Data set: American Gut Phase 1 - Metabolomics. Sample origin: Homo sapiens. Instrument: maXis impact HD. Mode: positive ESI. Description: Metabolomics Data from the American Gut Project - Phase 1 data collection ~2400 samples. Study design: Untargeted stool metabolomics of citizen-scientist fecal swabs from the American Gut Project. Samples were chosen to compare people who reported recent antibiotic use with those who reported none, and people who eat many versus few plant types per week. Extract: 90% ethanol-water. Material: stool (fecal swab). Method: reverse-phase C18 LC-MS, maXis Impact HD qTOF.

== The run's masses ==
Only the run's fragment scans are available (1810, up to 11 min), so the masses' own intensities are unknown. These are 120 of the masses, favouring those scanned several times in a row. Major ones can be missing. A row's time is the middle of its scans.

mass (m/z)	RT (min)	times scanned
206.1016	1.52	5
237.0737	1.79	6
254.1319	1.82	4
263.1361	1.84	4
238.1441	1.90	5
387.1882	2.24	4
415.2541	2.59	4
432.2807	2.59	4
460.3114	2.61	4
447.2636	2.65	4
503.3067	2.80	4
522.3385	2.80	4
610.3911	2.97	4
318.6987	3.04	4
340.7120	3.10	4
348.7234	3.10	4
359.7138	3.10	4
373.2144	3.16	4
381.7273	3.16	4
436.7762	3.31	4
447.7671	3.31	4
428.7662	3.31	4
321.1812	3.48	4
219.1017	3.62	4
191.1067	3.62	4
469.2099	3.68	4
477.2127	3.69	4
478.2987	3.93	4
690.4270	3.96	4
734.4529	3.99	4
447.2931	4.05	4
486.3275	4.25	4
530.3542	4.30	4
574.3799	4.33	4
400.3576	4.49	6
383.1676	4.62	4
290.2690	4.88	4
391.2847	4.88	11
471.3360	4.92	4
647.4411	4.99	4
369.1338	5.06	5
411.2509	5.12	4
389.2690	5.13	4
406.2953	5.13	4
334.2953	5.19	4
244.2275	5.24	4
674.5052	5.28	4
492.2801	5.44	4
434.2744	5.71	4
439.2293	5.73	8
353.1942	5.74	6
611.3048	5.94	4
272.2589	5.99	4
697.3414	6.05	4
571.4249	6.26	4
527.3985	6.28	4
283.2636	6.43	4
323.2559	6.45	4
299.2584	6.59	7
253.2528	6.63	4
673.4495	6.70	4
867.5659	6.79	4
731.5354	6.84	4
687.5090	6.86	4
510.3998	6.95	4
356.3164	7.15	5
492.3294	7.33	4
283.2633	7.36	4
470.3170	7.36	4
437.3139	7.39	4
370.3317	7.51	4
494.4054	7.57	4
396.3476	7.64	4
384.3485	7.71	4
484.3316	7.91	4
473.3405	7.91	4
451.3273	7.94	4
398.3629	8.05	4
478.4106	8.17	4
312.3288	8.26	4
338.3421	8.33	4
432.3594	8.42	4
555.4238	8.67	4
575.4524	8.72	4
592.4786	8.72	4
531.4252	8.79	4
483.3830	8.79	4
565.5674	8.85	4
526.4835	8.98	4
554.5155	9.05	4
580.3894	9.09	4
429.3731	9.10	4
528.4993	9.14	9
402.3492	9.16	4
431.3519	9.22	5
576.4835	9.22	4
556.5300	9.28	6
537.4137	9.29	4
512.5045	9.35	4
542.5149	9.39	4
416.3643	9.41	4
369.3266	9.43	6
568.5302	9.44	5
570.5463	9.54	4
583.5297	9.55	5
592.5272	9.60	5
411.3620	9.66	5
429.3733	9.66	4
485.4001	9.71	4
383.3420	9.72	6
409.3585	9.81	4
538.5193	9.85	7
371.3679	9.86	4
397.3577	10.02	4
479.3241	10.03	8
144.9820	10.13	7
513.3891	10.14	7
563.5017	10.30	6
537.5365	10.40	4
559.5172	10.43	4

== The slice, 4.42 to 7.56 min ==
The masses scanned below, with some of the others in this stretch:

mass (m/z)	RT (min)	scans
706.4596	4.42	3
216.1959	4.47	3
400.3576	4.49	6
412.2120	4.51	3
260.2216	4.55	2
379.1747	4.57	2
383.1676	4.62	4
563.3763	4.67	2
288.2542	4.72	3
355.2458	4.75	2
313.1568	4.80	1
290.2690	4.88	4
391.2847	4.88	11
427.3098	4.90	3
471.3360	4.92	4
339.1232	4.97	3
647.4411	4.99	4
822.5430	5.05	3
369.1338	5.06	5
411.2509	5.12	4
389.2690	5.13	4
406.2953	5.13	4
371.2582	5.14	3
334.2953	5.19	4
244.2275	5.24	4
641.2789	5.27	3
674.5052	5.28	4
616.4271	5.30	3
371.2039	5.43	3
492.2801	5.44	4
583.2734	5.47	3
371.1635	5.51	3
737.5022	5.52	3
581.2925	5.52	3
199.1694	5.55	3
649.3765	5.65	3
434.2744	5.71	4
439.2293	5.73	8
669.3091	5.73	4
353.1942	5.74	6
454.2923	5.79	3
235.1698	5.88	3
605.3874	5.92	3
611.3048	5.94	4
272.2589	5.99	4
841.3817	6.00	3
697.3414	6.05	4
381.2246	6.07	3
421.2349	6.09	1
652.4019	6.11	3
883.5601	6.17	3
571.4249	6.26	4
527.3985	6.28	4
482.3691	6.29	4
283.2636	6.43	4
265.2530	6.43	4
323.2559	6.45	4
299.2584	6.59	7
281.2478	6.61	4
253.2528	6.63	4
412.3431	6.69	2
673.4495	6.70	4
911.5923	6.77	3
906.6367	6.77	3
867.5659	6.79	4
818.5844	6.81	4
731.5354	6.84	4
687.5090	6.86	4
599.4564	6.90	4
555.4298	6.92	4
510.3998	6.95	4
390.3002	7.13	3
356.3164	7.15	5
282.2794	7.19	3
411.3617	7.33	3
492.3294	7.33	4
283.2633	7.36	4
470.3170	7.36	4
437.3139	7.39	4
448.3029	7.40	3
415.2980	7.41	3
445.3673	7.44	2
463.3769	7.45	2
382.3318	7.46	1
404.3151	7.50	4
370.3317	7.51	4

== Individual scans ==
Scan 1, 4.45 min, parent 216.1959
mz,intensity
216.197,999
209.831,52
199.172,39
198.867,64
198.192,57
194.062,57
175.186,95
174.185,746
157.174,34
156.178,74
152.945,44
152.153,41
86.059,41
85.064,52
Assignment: Losses from the precursor: C2H2O to 174.185. Ion C12H26NO2+, likely [M+H]+ of C12H25NO2; structure open. A better scan would help confirm this.
Chance of each structure for C12H25NO2 [M+H]+:
- 9% CC(=O)NCCCCCCCCCCO (in silico)
- 5% CCCCCCCCN(CCO)C(C)=O (in silico)
- 86% none of these

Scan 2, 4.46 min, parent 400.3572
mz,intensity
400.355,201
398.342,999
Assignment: Composition C27H46NO+; not identified further. A better scan would help confirm this.

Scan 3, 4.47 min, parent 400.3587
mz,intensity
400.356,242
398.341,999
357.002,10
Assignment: Composition C27H46NO+; not identified further. A better scan would help confirm this.

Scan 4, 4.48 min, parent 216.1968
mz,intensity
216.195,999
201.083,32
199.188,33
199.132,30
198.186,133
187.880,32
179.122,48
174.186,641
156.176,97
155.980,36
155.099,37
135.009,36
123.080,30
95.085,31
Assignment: Losses from the precursor: H2O to 198.186, C2H2O to 174.186, C2H4O2 to 156.176. Ion C12H26NO2+, likely [M+H]+ of C12H25NO2; structure open. A better scan would help confirm this.
Chance of each structure for C12H25NO2 [M+H]+:
- 18% CCCCCCCCN(CCO)C(C)=O (in silico)
- 82% none of these

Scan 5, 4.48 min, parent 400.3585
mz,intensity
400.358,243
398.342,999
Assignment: Best ion formula, uncertain: C27H46NO+. A better scan would help confirm this.

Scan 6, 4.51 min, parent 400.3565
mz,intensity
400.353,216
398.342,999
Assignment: Composition C27H46NO+; not identified further. A better scan would help confirm this.

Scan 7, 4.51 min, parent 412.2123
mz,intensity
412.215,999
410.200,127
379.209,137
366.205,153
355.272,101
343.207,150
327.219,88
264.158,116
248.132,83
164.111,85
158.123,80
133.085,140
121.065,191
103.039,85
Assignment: Best ion formula, uncertain: C24H30NO5+.

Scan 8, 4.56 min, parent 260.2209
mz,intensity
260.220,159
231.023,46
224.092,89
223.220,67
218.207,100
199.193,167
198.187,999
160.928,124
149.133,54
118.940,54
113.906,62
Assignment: Best ion formula, uncertain: C14H30NO3+. A better scan would help confirm this.

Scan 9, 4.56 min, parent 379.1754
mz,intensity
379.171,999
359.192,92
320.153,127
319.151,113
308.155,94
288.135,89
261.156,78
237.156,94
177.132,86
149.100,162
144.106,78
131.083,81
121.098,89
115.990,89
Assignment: Best ion formula, uncertain: C18H28NaO7+. A better scan would help confirm this.

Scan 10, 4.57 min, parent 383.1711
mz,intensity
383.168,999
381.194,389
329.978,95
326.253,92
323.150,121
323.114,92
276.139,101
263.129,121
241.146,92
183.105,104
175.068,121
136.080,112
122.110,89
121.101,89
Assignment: Losses from the precursor: C2H4O2 to 323.150. By mass alone: 121.101 C9H13+. Formula: undetermined. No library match.

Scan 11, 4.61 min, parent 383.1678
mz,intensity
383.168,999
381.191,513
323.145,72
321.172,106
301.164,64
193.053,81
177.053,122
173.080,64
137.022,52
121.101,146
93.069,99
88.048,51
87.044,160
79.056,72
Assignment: Losses from the precursor: C2H4O2 to 323.145. Best ion formula, uncertain: C17H28NaO8+. A better scan would help confirm this.

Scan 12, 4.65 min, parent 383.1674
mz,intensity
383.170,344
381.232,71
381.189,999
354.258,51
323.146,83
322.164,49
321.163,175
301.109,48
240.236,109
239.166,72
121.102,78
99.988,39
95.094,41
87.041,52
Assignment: Best ion formula, uncertain: C17H28NaO8+. A better scan would help confirm this. Much of the strong signal is not assigned to this ion.

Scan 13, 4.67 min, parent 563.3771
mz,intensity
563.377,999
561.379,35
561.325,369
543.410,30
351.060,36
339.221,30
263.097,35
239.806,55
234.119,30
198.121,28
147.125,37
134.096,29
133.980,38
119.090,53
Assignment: Composition C27H56NaO10+; not identified further. Another ion of the same compound would help confirm this.

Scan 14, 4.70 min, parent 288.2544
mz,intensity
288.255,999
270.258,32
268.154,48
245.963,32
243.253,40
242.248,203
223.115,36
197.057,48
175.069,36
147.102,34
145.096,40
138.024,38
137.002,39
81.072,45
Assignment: Losses from the precursor: CH2O2 to 242.248. Best ion formula, uncertain: C16H34NO3+.

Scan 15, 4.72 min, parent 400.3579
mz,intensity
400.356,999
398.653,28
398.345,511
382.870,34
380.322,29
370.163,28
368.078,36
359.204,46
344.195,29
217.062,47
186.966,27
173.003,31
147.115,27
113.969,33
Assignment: Composition C27H46NO+; not identified further. A better scan would help confirm this.

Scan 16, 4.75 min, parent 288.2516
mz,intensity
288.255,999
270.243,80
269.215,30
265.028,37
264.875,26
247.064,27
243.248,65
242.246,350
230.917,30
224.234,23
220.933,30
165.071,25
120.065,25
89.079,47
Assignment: Losses from the precursor: CH2O2 to 242.246. Ion C16H34NO3+, likely [M+H]+ of C16H33NO3; structure open. A better scan would help confirm this.

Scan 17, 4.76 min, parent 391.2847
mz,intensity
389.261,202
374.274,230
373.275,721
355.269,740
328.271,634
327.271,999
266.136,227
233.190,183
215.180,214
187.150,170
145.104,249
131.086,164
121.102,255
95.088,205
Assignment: Losses from the precursor: H2O to 373.275. Composition C24H39O4+; not identified further.

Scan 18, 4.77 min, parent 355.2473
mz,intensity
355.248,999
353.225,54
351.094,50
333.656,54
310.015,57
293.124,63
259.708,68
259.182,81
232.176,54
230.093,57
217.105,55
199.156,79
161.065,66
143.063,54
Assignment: Best ion formula, uncertain: C18H36NaO5+. Another ion of the same compound would help confirm this.

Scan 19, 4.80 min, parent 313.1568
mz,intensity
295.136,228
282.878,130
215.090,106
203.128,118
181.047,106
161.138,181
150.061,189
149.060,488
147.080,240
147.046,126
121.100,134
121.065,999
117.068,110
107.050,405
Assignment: By mass alone: 121.065 C8H9O+, 107.050 C7H7O+. Ranked ion formulas (unconfirmed): C16H26O4P+ 0.29. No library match.

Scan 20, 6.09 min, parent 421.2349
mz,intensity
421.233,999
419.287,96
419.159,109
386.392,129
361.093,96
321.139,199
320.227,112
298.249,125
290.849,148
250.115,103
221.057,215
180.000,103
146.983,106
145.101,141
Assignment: Composition C18H39NaO7P+; not identified further. A better scan would help confirm this.

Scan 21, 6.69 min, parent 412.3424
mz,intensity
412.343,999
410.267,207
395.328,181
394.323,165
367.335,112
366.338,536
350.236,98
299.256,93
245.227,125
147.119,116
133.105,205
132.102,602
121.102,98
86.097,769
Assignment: Composition C24H46NO4+; not identified further. Class: Carboxylic acids and derivatives.

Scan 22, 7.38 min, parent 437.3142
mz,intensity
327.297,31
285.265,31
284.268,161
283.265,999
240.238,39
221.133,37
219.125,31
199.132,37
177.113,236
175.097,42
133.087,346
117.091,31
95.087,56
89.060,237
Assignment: Best ion formula, uncertain: C28H41N2O2+. A better scan would help confirm this.

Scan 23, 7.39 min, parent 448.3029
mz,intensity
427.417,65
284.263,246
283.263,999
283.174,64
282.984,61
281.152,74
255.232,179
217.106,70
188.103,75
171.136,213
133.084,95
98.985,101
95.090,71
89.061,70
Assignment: Best ion formula, uncertain: C26H42NO5+. A better scan would help confirm this.

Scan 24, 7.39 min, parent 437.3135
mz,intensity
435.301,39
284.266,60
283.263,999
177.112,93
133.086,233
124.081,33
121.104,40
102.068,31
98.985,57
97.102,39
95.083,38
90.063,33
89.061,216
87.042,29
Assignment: Best ion formula, uncertain: C28H41N2O2+. A better scan would help confirm this.

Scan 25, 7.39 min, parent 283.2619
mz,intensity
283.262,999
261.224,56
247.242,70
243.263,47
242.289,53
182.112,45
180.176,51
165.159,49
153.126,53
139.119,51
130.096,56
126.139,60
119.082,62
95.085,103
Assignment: Losses from the precursor: 2 H2O to 247.242. Composition C18H35O2+; not identified further. A better scan would help confirm this.

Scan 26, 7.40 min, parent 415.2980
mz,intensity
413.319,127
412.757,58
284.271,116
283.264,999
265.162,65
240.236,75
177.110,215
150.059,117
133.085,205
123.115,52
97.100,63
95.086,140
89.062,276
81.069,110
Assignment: By mass alone: 95.086 C7H11+, 81.069 C6H9+. Formula: undetermined. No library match.

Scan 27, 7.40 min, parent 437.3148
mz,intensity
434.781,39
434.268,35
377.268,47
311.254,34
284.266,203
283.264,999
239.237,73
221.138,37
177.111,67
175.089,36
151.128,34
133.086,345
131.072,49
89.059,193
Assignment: Best ion formula, uncertain: C28H41N2O2+. A better scan would help confirm this.

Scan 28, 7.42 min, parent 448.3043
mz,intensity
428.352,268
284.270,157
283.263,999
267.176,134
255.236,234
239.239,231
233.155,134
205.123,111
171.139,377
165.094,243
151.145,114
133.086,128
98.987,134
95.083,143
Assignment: Best ion formula, uncertain: C26H42NO5+.

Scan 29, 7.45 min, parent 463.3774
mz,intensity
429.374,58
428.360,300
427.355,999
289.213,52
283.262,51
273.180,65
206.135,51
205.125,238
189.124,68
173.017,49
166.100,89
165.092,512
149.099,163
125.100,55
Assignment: Losses from the precursor: 2 H2O to 427.355. Best ion formula, uncertain: C29H51O4+.

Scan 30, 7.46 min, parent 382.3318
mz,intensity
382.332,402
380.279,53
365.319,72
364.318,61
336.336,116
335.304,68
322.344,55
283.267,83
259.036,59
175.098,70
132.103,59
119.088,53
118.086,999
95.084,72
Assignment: Probably FA 18:1 amide of valine, C23H43NO3, as [M+H]+.

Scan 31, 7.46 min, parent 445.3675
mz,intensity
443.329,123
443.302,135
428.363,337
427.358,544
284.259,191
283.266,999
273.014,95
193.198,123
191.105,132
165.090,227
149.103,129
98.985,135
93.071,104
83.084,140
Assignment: Losses from the precursor: H2O to 427.358. Best ion formula, uncertain: C29H49O3+. Much of the strong signal is not assigned to this ion.

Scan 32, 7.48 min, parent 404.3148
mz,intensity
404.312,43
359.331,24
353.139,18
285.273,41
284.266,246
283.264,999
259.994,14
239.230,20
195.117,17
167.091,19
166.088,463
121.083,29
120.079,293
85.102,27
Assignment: Elutes with scan 30, and the two masses fit one molecule, C23H43NO3, as [M+H]+ there and [M+Na]+ here. The ion is then C23H43NNaO3+.

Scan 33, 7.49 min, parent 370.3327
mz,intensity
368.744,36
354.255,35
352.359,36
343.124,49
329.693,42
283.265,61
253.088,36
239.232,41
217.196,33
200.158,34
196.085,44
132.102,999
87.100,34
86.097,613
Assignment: Composition C22H44NO3+; not identified further. A better scan would help confirm this.

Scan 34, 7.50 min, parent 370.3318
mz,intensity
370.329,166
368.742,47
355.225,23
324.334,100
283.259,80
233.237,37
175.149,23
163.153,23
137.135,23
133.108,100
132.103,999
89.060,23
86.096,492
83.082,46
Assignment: Composition C22H44NO3+; not identified further. A better scan would help confirm this.

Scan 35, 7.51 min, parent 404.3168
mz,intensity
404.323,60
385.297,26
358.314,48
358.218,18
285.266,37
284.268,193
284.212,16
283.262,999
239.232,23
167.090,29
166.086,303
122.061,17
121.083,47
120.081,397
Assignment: Comes out with scan 30, and together they fit one molecule, C23H43NO3, as [M+H]+ there and [M+Na]+ here. Without that clue: Tentatively Phe-C16:0, CCCCCCCCCCCCCCCC(=O)NC(Cc1ccccc1)C(=O)O or a related isomer (C25H41NO3, [M+H]+). Class: Carboxylic acids and derivatives.

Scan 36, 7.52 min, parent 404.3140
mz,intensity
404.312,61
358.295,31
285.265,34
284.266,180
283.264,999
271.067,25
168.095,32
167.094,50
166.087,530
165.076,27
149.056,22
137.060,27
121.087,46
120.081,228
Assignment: Comes out with scan 30, and the two masses fit one molecule, C23H43NO3, as [M+H]+ there and [M+Na]+ here. Tentatively the lipid FA 18:1 amide of valine (C23H43NO3, [M+Na]+). Another ion of the same compound would help confirm this.

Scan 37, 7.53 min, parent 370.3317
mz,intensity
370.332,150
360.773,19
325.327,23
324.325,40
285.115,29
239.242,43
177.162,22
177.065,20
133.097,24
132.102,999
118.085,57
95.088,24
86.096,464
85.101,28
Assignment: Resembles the [M+H]+ spectrum of Leu-C10:0 (CCCCCCCCCC(=O)NC(CC(C)C)C(=O)O, m/z 286.2377); the precursor differs by +C6H12. Likely C22H43NO3, observed as [M+H]+. Suggests C6H12 more (longer chain). The scaffold is a hypothesis.

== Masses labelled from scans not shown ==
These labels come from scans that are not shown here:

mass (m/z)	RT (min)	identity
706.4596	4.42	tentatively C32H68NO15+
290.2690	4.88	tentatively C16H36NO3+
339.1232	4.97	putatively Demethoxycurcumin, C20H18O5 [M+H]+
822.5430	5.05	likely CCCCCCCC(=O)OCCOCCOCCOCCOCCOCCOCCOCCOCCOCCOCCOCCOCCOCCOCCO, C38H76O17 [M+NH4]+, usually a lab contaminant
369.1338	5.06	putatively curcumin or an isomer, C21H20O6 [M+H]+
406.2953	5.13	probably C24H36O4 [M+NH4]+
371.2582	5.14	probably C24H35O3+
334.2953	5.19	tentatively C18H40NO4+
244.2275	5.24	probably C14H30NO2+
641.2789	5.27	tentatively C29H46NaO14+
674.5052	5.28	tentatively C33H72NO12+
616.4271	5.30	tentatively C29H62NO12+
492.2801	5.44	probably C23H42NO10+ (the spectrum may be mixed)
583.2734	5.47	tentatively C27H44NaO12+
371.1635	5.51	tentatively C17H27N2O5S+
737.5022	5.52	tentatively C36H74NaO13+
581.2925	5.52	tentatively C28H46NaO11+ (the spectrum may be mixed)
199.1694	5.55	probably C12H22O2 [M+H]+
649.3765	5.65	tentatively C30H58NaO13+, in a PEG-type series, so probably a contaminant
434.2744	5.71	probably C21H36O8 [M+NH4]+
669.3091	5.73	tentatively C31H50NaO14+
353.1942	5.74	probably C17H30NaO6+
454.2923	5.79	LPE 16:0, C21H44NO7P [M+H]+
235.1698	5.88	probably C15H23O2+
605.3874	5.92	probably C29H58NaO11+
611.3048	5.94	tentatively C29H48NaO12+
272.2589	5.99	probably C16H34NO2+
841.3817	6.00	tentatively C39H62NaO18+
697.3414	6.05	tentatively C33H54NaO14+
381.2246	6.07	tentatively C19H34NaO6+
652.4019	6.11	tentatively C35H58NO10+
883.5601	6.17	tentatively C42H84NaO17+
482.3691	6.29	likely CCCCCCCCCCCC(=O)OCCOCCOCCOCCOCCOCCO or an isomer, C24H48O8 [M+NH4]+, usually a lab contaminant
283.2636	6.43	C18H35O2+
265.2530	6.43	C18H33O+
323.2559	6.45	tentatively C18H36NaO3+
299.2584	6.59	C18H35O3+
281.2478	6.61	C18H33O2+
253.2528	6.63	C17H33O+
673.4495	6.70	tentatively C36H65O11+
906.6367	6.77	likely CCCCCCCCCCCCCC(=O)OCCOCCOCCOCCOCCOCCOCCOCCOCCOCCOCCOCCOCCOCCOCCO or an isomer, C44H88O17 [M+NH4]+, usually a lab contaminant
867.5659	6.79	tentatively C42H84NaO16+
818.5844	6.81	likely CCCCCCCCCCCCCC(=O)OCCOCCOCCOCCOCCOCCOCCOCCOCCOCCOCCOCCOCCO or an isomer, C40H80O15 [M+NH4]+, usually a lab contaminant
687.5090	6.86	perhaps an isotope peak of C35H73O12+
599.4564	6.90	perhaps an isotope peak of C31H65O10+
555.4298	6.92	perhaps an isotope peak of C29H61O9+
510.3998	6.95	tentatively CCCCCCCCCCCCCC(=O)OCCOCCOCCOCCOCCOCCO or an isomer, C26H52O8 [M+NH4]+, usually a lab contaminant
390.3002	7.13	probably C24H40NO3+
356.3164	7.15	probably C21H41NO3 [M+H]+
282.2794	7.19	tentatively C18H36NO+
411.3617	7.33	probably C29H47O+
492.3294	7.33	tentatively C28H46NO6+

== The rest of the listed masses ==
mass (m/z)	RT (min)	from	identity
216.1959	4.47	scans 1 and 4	probably C12H25NO2 [M+H]+
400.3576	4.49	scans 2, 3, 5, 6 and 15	probably C27H46NO+
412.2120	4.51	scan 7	tentatively C24H30NO5+
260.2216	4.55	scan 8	tentatively C14H30NO3+
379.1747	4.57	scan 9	tentatively C18H28NaO7+
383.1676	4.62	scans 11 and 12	tentatively C17H28NaO8+
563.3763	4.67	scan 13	probably C27H56NaO10+
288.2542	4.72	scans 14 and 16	probably C16H33NO3 [M+H]+
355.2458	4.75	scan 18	tentatively C18H36NaO5+
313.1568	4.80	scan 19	unlabelled
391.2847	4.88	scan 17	probably C24H39O4+
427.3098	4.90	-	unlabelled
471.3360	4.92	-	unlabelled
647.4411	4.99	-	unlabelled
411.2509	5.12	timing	probably [M+Na]+ of the molecule that gives 406.2953 (C24H36O4)
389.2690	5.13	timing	probably [M+H]+ of the molecule that gives 406.2953 (C24H36O4)
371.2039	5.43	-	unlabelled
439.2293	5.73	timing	probably [M+Na]+ of the molecule that gives 434.2744 (C21H36O8)
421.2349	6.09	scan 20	probably C18H39NaO7P+
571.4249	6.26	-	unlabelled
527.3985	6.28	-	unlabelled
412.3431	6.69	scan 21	C24H46NO4+
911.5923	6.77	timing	probably [M+Na]+ of the molecule that gives 906.6367 (C44H88O17), usually a lab contaminant
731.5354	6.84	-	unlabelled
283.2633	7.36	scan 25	probably C18H35O2+
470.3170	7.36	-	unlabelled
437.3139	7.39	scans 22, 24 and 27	tentatively C28H41N2O2+
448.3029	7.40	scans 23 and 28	tentatively C26H42NO5+
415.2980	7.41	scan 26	unlabelled
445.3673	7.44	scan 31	tentatively C29H49O3+ (the spectrum may be mixed)
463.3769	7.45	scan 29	tentatively C29H51O4+
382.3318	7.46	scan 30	likely FA 18:1 amide of valine, C23H43NO3 [M+H]+
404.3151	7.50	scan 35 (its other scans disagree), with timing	tentatively Phe-C16:0 or an isomer, C25H41NO3 [M+H]+, though it may just be [M+Na]+ of the molecule that gives 382.3318 (likely FA 18:1 amide of valine)
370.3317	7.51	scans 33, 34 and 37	probably C22H43NO3 [M+H]+

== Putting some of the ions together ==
- At 5.13 min, 3 masses probably come from one molecule, C24H36O4: 406.2953 [M+NH4]+, 389.2690 [M+H]+ and 411.2509 [M+Na]+.
- At 5.71 min, 2 masses probably come from one molecule, C21H36O8: 434.2744 [M+NH4]+ and 439.2293 [M+Na]+.
- At 6.77 min, 2 masses probably come from one molecule, likely CCCCCCCCCCCCCC(=O)OCCOCCOCCOCCOCCOCCOCCOCCOCCOCCOCCOCCOCCOCCOCCO or an isomer (C44H88O17), usually a lab contaminant: 906.6367 [M+NH4]+ and 911.5923 [M+Na]+.